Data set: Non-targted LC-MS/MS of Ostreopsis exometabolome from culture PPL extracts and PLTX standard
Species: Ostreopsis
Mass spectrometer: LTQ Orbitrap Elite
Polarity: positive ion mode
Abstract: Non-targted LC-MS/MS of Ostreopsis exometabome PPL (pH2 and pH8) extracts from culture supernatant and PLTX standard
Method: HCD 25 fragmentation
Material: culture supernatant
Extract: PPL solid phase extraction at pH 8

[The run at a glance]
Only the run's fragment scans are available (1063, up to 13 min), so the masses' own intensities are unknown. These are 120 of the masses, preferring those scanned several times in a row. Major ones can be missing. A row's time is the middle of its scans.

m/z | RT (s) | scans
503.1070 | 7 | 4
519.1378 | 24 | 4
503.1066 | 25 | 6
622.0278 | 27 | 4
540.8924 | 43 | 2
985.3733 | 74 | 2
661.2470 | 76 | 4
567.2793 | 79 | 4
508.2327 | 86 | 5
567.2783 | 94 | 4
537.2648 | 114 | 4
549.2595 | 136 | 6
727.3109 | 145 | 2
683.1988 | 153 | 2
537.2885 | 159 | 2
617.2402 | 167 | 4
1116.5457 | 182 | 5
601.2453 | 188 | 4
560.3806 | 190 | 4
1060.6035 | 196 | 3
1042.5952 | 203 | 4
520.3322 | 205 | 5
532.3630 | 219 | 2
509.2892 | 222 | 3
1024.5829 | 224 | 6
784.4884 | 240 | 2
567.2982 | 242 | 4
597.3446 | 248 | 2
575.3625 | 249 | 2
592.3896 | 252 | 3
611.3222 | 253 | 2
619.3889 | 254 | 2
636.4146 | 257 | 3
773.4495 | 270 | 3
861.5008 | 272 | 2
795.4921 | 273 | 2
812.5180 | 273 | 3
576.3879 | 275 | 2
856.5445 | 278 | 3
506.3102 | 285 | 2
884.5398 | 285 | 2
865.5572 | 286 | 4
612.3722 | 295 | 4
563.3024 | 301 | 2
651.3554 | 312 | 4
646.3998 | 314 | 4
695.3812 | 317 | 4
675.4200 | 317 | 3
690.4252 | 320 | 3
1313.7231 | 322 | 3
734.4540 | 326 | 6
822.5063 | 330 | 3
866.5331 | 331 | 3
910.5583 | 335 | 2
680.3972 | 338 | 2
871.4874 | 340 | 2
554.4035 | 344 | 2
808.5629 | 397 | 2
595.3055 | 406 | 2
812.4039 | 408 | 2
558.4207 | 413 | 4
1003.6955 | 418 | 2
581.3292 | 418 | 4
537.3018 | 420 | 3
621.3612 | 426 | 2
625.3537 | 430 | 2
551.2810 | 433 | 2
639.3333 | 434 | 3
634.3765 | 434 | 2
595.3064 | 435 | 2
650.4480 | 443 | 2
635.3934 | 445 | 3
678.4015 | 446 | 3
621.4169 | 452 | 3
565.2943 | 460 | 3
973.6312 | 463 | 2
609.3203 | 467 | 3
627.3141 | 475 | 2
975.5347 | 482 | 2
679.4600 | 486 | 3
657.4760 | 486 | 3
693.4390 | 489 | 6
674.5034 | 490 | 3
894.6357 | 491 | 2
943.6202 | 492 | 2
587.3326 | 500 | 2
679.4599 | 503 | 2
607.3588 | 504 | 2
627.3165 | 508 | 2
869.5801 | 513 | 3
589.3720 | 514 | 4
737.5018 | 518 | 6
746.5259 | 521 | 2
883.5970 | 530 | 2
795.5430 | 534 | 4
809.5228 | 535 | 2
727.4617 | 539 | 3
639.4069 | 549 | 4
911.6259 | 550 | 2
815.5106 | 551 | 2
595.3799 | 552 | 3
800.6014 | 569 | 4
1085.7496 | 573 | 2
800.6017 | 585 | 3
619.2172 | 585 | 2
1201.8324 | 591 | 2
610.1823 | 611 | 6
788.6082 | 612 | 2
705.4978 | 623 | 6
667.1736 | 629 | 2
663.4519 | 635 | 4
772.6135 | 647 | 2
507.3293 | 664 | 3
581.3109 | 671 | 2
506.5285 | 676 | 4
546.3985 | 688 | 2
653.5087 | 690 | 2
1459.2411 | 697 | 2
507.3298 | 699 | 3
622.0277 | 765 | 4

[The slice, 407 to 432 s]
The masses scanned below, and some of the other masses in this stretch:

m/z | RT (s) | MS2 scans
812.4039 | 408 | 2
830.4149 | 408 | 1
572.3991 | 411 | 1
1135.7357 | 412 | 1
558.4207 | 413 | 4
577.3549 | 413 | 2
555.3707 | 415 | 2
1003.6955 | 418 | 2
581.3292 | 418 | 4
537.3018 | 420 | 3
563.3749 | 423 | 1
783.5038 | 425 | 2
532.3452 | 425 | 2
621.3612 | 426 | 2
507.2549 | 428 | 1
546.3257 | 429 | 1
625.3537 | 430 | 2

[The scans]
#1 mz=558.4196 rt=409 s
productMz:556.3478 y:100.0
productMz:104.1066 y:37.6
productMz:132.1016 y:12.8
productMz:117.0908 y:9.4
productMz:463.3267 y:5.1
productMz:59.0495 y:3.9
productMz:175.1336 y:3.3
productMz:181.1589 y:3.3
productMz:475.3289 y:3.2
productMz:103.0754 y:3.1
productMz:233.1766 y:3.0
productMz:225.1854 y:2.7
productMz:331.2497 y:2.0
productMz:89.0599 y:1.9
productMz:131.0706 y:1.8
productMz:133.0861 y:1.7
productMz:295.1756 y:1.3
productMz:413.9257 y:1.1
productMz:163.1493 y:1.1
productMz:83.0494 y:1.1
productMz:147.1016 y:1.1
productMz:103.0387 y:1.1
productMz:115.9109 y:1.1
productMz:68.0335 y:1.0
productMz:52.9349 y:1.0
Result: Tentative composition C27H60NO10+.

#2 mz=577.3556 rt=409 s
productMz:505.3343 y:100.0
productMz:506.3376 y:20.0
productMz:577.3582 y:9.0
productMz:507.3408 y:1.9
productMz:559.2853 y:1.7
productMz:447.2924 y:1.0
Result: Likely formula C27H54O11 ([M+Na]+, ion C27H54NaO11+). A better scan would help confirm this. (p = 0.91).
Candidates for C27H54O11 [M+Na]+, with the chance of each:
- CCCCCCCCOCCOCCOCCOCCOCCOCCOCCOCCOCCC(=O)O 0.46
- something else 0.54

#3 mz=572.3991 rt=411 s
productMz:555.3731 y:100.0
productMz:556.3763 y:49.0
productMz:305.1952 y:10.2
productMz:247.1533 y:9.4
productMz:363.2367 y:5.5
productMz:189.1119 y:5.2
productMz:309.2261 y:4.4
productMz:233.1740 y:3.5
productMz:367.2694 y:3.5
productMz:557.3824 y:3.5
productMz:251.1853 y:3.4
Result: Elutes with scan 2, and together they fit one molecule, C27H54O11, as [M+Na]+ there and [M+NH4]+ here. So this ion is probably C27H58NO11+.
Candidates for C27H54O11 [M+NH4]+, with the chance of each:
- CC(O)COC(C)COC(C)COC(C)COC(C)COC(C)COC(C)COC(C)COC(C)C(=O)O (in silico) 0.13
- CC(O)COC(C)COC(C)COC(C)C(=O)OC(C)COC(C)COC(C)COC(C)COC(C)CO 0.04
- something else 0.83
Fragment ions:
- 189.1119: C9H17O4+
- 247.1533: C12H23O5+
- 305.1952: C15H29O6+
- 309.2261: C15H33O6+
- 555.3731: C27H55O11+ (NH3 lost)

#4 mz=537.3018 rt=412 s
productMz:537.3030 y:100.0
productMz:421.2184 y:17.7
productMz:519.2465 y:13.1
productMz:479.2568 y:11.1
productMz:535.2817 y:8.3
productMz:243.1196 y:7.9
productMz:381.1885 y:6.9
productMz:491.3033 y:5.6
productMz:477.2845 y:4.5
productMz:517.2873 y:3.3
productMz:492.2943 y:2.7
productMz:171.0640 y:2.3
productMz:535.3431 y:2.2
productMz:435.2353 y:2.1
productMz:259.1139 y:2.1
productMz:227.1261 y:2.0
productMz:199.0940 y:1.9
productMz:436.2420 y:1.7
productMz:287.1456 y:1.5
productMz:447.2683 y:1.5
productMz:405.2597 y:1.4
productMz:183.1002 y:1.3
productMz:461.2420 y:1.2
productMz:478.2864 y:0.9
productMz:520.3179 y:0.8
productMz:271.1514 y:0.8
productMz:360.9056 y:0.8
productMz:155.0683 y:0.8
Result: Likely formula C27H46O9 ([M+Na]+, ion C27H46NaO9+). (p = 0.95). Likely class: Benzene and substituted derivatives.
Fragment ions:
- 155.0683: C6H12NaO3+
- 171.0640: C8H11O4+
- 199.0940: C8H16NaO4+
- 227.1261: C10H20NaO4+
- 243.1196: C10H20NaO5+
- 259.1139: C10H20NaO6+
- 271.1514: C12H24NaO5+
- 287.1456: C12H24NaO6+
- 405.2597: C22H38NaO5+
- 421.2184: C21H34NaO7+
- 477.2845: C27H41O7+
- 537.3030: precursor

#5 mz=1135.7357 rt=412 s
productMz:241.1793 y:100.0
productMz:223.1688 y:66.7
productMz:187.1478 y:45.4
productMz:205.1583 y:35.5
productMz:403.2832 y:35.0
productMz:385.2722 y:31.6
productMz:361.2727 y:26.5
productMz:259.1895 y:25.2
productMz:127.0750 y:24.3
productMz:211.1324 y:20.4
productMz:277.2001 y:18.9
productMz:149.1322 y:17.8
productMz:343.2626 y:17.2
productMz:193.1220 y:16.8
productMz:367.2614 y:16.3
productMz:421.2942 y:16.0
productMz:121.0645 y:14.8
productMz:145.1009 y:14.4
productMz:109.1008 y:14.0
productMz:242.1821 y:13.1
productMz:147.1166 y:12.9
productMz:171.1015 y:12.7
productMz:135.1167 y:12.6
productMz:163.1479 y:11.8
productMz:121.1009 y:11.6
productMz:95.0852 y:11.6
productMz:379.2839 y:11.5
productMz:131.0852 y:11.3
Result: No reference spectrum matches. Formula: undetermined. By mass alone: 171.1015 C9H15O3+, 163.1479 C12H19+, 149.1322 C11H17+, 147.1166 C11H15+, 145.1009 C11H13+, 135.1167 C10H15+, 131.0852 C10H11+, 121.1009 C9H13+, 121.0645 C8H9O+, 109.1008 C8H13+, 95.0852 C7H11+.

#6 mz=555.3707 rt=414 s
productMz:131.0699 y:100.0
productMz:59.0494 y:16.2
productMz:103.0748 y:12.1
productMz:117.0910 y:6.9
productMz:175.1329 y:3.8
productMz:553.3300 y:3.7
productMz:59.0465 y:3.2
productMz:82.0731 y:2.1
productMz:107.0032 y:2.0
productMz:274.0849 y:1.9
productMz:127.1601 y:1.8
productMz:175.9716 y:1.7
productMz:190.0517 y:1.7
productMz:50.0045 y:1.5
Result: Likely formula C27H54O11 ([M+H]+, ion C27H55O11+). (p = 0.82).
Candidates for C27H54O11 [M+H]+, with the chance of each:
- CC(O)COC(C)COC(C)COC(C)COC(C)COC(C)COC(C)COC(C)COC(C)C(=O)O (in silico) 0.14
- CC(O)COC(C)COC(C)COC(C)C(=O)OC(C)COC(C)COC(C)COC(C)COC(C)CO 0.08
- CC(O)COC(C)COC(C)COC(C)COC(C)COC(C)COC(C)COC(C)COCCC(=O)O 0.07
- something else 0.71
Fragment ions:
- 59.0494: C3H7O+
- 103.0748: C5H11O2+
- 117.0910: C6H13O2+
- 131.0699: C6H11O3+

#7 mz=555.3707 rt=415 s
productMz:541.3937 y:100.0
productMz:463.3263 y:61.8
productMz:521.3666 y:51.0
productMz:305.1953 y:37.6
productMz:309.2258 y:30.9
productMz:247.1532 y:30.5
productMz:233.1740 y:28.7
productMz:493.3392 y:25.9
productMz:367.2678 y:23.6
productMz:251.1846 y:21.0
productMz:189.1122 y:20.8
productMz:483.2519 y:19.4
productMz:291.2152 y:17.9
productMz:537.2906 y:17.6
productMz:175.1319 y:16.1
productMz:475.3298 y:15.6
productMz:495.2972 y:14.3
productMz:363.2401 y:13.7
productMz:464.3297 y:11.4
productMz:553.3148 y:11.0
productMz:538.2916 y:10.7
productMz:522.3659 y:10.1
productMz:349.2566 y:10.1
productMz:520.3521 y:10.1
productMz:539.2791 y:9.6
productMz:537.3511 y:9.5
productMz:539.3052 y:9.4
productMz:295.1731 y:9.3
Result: Tentative composition C27H55O11+. A better scan would help confirm this.

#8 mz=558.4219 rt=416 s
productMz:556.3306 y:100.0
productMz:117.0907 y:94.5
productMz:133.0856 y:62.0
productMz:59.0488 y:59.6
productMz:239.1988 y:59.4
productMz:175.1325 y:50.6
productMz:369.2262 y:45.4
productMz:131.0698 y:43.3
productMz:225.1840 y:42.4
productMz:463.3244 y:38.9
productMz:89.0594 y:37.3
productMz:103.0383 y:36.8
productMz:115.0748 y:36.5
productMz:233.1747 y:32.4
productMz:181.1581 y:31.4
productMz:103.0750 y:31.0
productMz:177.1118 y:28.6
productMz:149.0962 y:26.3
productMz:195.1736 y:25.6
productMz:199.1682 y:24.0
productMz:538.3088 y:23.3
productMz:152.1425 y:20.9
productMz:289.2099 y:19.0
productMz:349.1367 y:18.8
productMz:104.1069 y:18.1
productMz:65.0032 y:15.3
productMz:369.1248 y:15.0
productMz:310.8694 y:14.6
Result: Tentative composition C27H60NO10+. This spectrum alone may not be enough to confirm it. (p = 0.65).
Fragment ions:
- 59.0488: C3H7O+
- 89.0594: C4H9O2+
- 103.0383: C4H7O3+
- 103.0750: C5H11O2+
- 115.0748: C6H11O2+
- 117.0907: C6H13O2+
- 131.0698: C6H11O3+
- 149.0962: C10H13O+
- 152.1425: C10H18N+
- 175.1325: C9H19O3+
- 177.1118: C8H17O4+
- 181.1581: C12H21O+
- 195.1736: C13H23O+
- 199.1682: C12H23O2+
- 225.1840: C14H25O2+
- 233.1747: C12H25O4+
- 463.3244: C24H47O8+

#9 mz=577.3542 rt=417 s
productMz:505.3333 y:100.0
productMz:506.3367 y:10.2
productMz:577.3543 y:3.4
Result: Comes out with scan 6, and the two masses fit one molecule, C27H54O11, as [M+H]+ there and [M+Na]+ here. [M+Na]+ of C27H54O11; best candidate, uncertain: CCCCCCCCOCCOCCOCCOCCOCCOCCOCCOCCOCCC(=O)O. (p = 0.51). Likely class: Carboxylic acids and derivatives.
Candidates for C27H54O11 [M+Na]+, with the chance of each:
- CCCCCCCCOCCOCCOCCOCCOCCOCCOCCOCCOCCC(=O)O 0.51
- something else 0.49
Fragment ions:
- 505.3333: C24H50NaO9+ (C3H4O2 lost)
- 577.3543: precursor

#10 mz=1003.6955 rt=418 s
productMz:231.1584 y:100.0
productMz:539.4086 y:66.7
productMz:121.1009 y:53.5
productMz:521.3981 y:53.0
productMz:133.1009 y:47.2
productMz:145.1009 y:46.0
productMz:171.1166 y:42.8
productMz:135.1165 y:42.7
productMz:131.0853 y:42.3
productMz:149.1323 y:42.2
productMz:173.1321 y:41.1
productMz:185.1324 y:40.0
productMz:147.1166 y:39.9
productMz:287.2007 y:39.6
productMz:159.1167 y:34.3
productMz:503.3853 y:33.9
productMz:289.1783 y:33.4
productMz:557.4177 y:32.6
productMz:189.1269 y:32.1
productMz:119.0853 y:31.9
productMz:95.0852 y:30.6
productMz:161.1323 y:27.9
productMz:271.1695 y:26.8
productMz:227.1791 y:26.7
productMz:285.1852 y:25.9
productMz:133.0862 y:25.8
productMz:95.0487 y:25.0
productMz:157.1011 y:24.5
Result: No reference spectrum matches. Formula: undetermined. By mass alone: 173.1321 C13H17+, 171.1166 C13H15+, 161.1323 C12H17+, 159.1167 C12H15+, 157.1011 C12H13+, 149.1323 C11H17+, 147.1166 C11H15+, 145.1009 C11H13+, 135.1165 C10H15+, 131.0853 C10H11+, 121.1009 C9H13+, 119.0853 C9H11+, 95.0852 C7H11+.

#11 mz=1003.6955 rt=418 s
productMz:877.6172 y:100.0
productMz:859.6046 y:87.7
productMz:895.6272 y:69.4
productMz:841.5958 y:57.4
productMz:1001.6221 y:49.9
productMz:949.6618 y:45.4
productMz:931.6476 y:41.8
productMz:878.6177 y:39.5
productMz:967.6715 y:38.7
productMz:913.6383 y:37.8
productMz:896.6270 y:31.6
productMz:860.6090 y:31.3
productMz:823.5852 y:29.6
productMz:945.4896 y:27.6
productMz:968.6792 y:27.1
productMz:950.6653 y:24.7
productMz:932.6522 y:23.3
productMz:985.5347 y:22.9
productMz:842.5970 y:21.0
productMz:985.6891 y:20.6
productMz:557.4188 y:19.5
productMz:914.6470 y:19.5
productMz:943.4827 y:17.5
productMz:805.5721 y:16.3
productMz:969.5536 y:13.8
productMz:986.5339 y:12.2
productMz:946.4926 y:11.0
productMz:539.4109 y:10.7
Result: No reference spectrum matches. Formula: undetermined. Losses from the precursor: 2 H2O to 967.6715, 3 H2O to 949.6618.

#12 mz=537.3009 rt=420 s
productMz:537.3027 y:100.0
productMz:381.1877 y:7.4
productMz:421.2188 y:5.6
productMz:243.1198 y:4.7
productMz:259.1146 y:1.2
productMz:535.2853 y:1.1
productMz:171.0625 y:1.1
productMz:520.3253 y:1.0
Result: Likely formula C27H46O9 ([M+Na]+, ion C27H46NaO9+). A better scan would help confirm this. (p = 0.76).
Fragment ions:
- 171.0625: C6H12NaO4+
- 243.1198: C10H20NaO5+
- 259.1146: C10H20NaO6+
- 381.1877: C18H30NaO7+
- 421.2188: C21H34NaO7+
- 537.3027: precursor

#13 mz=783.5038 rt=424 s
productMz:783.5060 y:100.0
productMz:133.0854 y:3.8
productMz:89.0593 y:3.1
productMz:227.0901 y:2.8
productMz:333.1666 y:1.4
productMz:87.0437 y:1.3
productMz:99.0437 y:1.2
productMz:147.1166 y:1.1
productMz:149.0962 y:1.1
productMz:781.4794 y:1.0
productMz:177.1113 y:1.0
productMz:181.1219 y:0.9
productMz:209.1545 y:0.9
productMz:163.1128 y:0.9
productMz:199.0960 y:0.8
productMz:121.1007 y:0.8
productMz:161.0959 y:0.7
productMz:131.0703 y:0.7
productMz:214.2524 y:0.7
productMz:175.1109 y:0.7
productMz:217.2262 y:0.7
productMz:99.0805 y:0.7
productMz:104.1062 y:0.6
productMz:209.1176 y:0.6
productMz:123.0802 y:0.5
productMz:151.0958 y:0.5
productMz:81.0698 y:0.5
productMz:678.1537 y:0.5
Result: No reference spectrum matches. Formula: undetermined. By mass alone: 149.0962 C10H13O+, 147.1166 C11H15+, 131.0703 C6H11O3+, 123.0802 C8H11O+, 121.1007 C9H13+, 104.1062 C5H14NO+, 99.0805 C6H11O+, 89.0593 C4H9O2+, 87.0437 C4H7O2+, 81.0698 C6H9+. Possible markers: 104.1062 (choline), 89.0593 (polyethylene glycol unit).

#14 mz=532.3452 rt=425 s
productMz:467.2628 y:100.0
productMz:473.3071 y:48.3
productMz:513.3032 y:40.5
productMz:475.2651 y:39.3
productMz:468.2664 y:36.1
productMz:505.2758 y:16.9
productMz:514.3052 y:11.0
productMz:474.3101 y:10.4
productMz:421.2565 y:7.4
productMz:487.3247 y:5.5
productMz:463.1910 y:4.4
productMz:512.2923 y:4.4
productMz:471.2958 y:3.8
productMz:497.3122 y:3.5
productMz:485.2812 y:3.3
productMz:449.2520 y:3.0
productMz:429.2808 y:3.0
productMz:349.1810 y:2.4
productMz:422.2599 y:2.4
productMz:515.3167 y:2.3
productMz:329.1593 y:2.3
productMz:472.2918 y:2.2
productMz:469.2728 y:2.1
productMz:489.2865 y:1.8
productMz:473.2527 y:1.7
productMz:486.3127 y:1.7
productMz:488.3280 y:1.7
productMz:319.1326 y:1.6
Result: Tentative composition C27H50NO9+. A better scan would help confirm this. Much of the strong signal is not assigned to this ion.

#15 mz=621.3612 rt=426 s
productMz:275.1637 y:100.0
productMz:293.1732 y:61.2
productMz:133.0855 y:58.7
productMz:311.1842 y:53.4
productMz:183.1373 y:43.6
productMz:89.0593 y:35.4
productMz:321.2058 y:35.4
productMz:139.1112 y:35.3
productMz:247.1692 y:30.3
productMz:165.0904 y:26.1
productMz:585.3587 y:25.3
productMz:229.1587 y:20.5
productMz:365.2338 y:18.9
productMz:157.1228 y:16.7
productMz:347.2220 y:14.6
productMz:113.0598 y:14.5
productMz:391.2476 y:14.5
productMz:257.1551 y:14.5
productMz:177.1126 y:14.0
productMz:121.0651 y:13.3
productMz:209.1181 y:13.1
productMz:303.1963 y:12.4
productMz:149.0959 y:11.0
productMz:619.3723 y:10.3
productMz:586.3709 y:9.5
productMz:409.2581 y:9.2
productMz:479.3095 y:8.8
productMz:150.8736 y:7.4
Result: Possibly a dimer of the ion at 311.1842. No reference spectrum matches. Formula: undetermined. By mass alone: 157.1228 C9H17O2+, 149.0959 C10H13O+, 121.0651 C8H9O+, 113.0598 C6H9O2+, 89.0593 C4H9O2+. Possible markers: 89.0593 (polyethylene glycol unit).

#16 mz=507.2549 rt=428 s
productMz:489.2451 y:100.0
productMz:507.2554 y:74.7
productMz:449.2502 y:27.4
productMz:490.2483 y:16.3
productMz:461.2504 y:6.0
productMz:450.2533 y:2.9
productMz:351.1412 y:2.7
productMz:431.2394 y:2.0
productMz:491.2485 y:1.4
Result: Likely formula C25H40O9 ([M+Na]+, ion C25H40NaO9+). (p = 0.90).
Fragment ions:
- 449.2502: C23H38NaO7+ (C2H2O2 lost)
- 461.2504: C24H38NaO7+ (CH2O2 lost)
- 489.2451: C25H38NaO8+ (H2O lost)
- 507.2554: precursor

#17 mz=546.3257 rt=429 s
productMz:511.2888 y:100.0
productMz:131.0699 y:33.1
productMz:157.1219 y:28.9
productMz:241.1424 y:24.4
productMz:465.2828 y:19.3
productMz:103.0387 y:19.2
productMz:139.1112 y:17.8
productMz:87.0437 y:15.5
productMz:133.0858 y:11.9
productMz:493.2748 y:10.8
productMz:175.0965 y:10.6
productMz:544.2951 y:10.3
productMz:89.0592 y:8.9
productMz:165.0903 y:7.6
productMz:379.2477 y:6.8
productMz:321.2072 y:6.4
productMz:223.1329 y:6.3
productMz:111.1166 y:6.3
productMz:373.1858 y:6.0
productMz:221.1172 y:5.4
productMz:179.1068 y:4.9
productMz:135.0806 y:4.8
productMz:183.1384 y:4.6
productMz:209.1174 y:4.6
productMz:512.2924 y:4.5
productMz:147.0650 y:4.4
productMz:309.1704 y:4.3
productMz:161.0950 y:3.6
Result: Likely formula C27H44O10 ([M+NH4]+, ion C27H48NO10+). (p = 0.77).
Fragment ions:
- 87.0437: C4H7O2+
- 89.0592: C4H9O2+
- 103.0387: C4H7O3+
- 111.1166: C8H15+
- 131.0699: C6H11O3+
- 135.0806: C9H11O+
- 139.1112: C9H15O+
- 147.0650: C6H11O4+
- 157.1219: C9H17O2+
- 165.0903: C10H13O2+
- 175.0965: C8H15O4+
- 179.1068: C11H15O2+
- 183.1384: C11H19O2+
- 209.1174: C12H17O3+
- 221.1172: C13H17O3+
- 223.1329: C13H19O3+
- 241.1424: C13H21O4+
- 309.1704: C17H25O5+
- 373.1858: C18H29O8+
- 379.2477: C22H35O5+
- 465.2828: C26H41O7+
- 511.2888: C27H43O9+ (H2O + NH3 lost)

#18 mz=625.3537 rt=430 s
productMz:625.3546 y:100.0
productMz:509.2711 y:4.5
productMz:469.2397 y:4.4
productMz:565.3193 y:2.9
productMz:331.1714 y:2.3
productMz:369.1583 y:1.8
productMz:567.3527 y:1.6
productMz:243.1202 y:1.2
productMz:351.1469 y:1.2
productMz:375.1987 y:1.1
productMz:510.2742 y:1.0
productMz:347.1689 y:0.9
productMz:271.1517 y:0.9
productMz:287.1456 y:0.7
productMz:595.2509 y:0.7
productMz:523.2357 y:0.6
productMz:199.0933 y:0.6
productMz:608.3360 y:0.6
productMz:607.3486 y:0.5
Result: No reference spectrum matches. Formula: undetermined.

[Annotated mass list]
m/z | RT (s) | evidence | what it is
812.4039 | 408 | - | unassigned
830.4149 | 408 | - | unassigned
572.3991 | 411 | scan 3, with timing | probably [M+NH4]+ of the molecule that gives 577.3549 (tentatively CCCCCCCCOCCOCCOCCOCCOCCOCCOCCOCCOCCC(=O)O), usually a lab contaminant
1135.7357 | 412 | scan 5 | unassigned
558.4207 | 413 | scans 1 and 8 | tentatively C27H60NO10+
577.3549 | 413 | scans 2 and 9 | tentatively CCCCCCCCOCCOCCOCCOCCOCCOCCOCCOCCOCCC(=O)O, C27H54O11 [M+Na]+, usually a lab contaminant
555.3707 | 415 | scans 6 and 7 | probably C27H54O11 [M+H]+
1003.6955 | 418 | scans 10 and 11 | unassigned
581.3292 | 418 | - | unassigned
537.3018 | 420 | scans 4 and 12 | probably C27H46O9 [M+Na]+
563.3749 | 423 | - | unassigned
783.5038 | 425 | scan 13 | unassigned
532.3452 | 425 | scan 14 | tentatively C27H50NO9+ (the spectrum may be mixed)
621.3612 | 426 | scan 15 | unassigned
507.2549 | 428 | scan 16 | probably C25H40O9 [M+Na]+, in a PEG-type series, so probably a contaminant
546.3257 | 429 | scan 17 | probably C27H44O10 [M+NH4]+
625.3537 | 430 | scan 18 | unassigned

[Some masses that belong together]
- At 413 s, 2 masses probably come from one molecule, tentatively CCCCCCCCOCCOCCOCCOCCOCCOCCOCCOCCOCCC(=O)O (C27H54O11), usually a lab contaminant: 577.3549 [M+Na]+ and 572.3991 [M+NH4]+.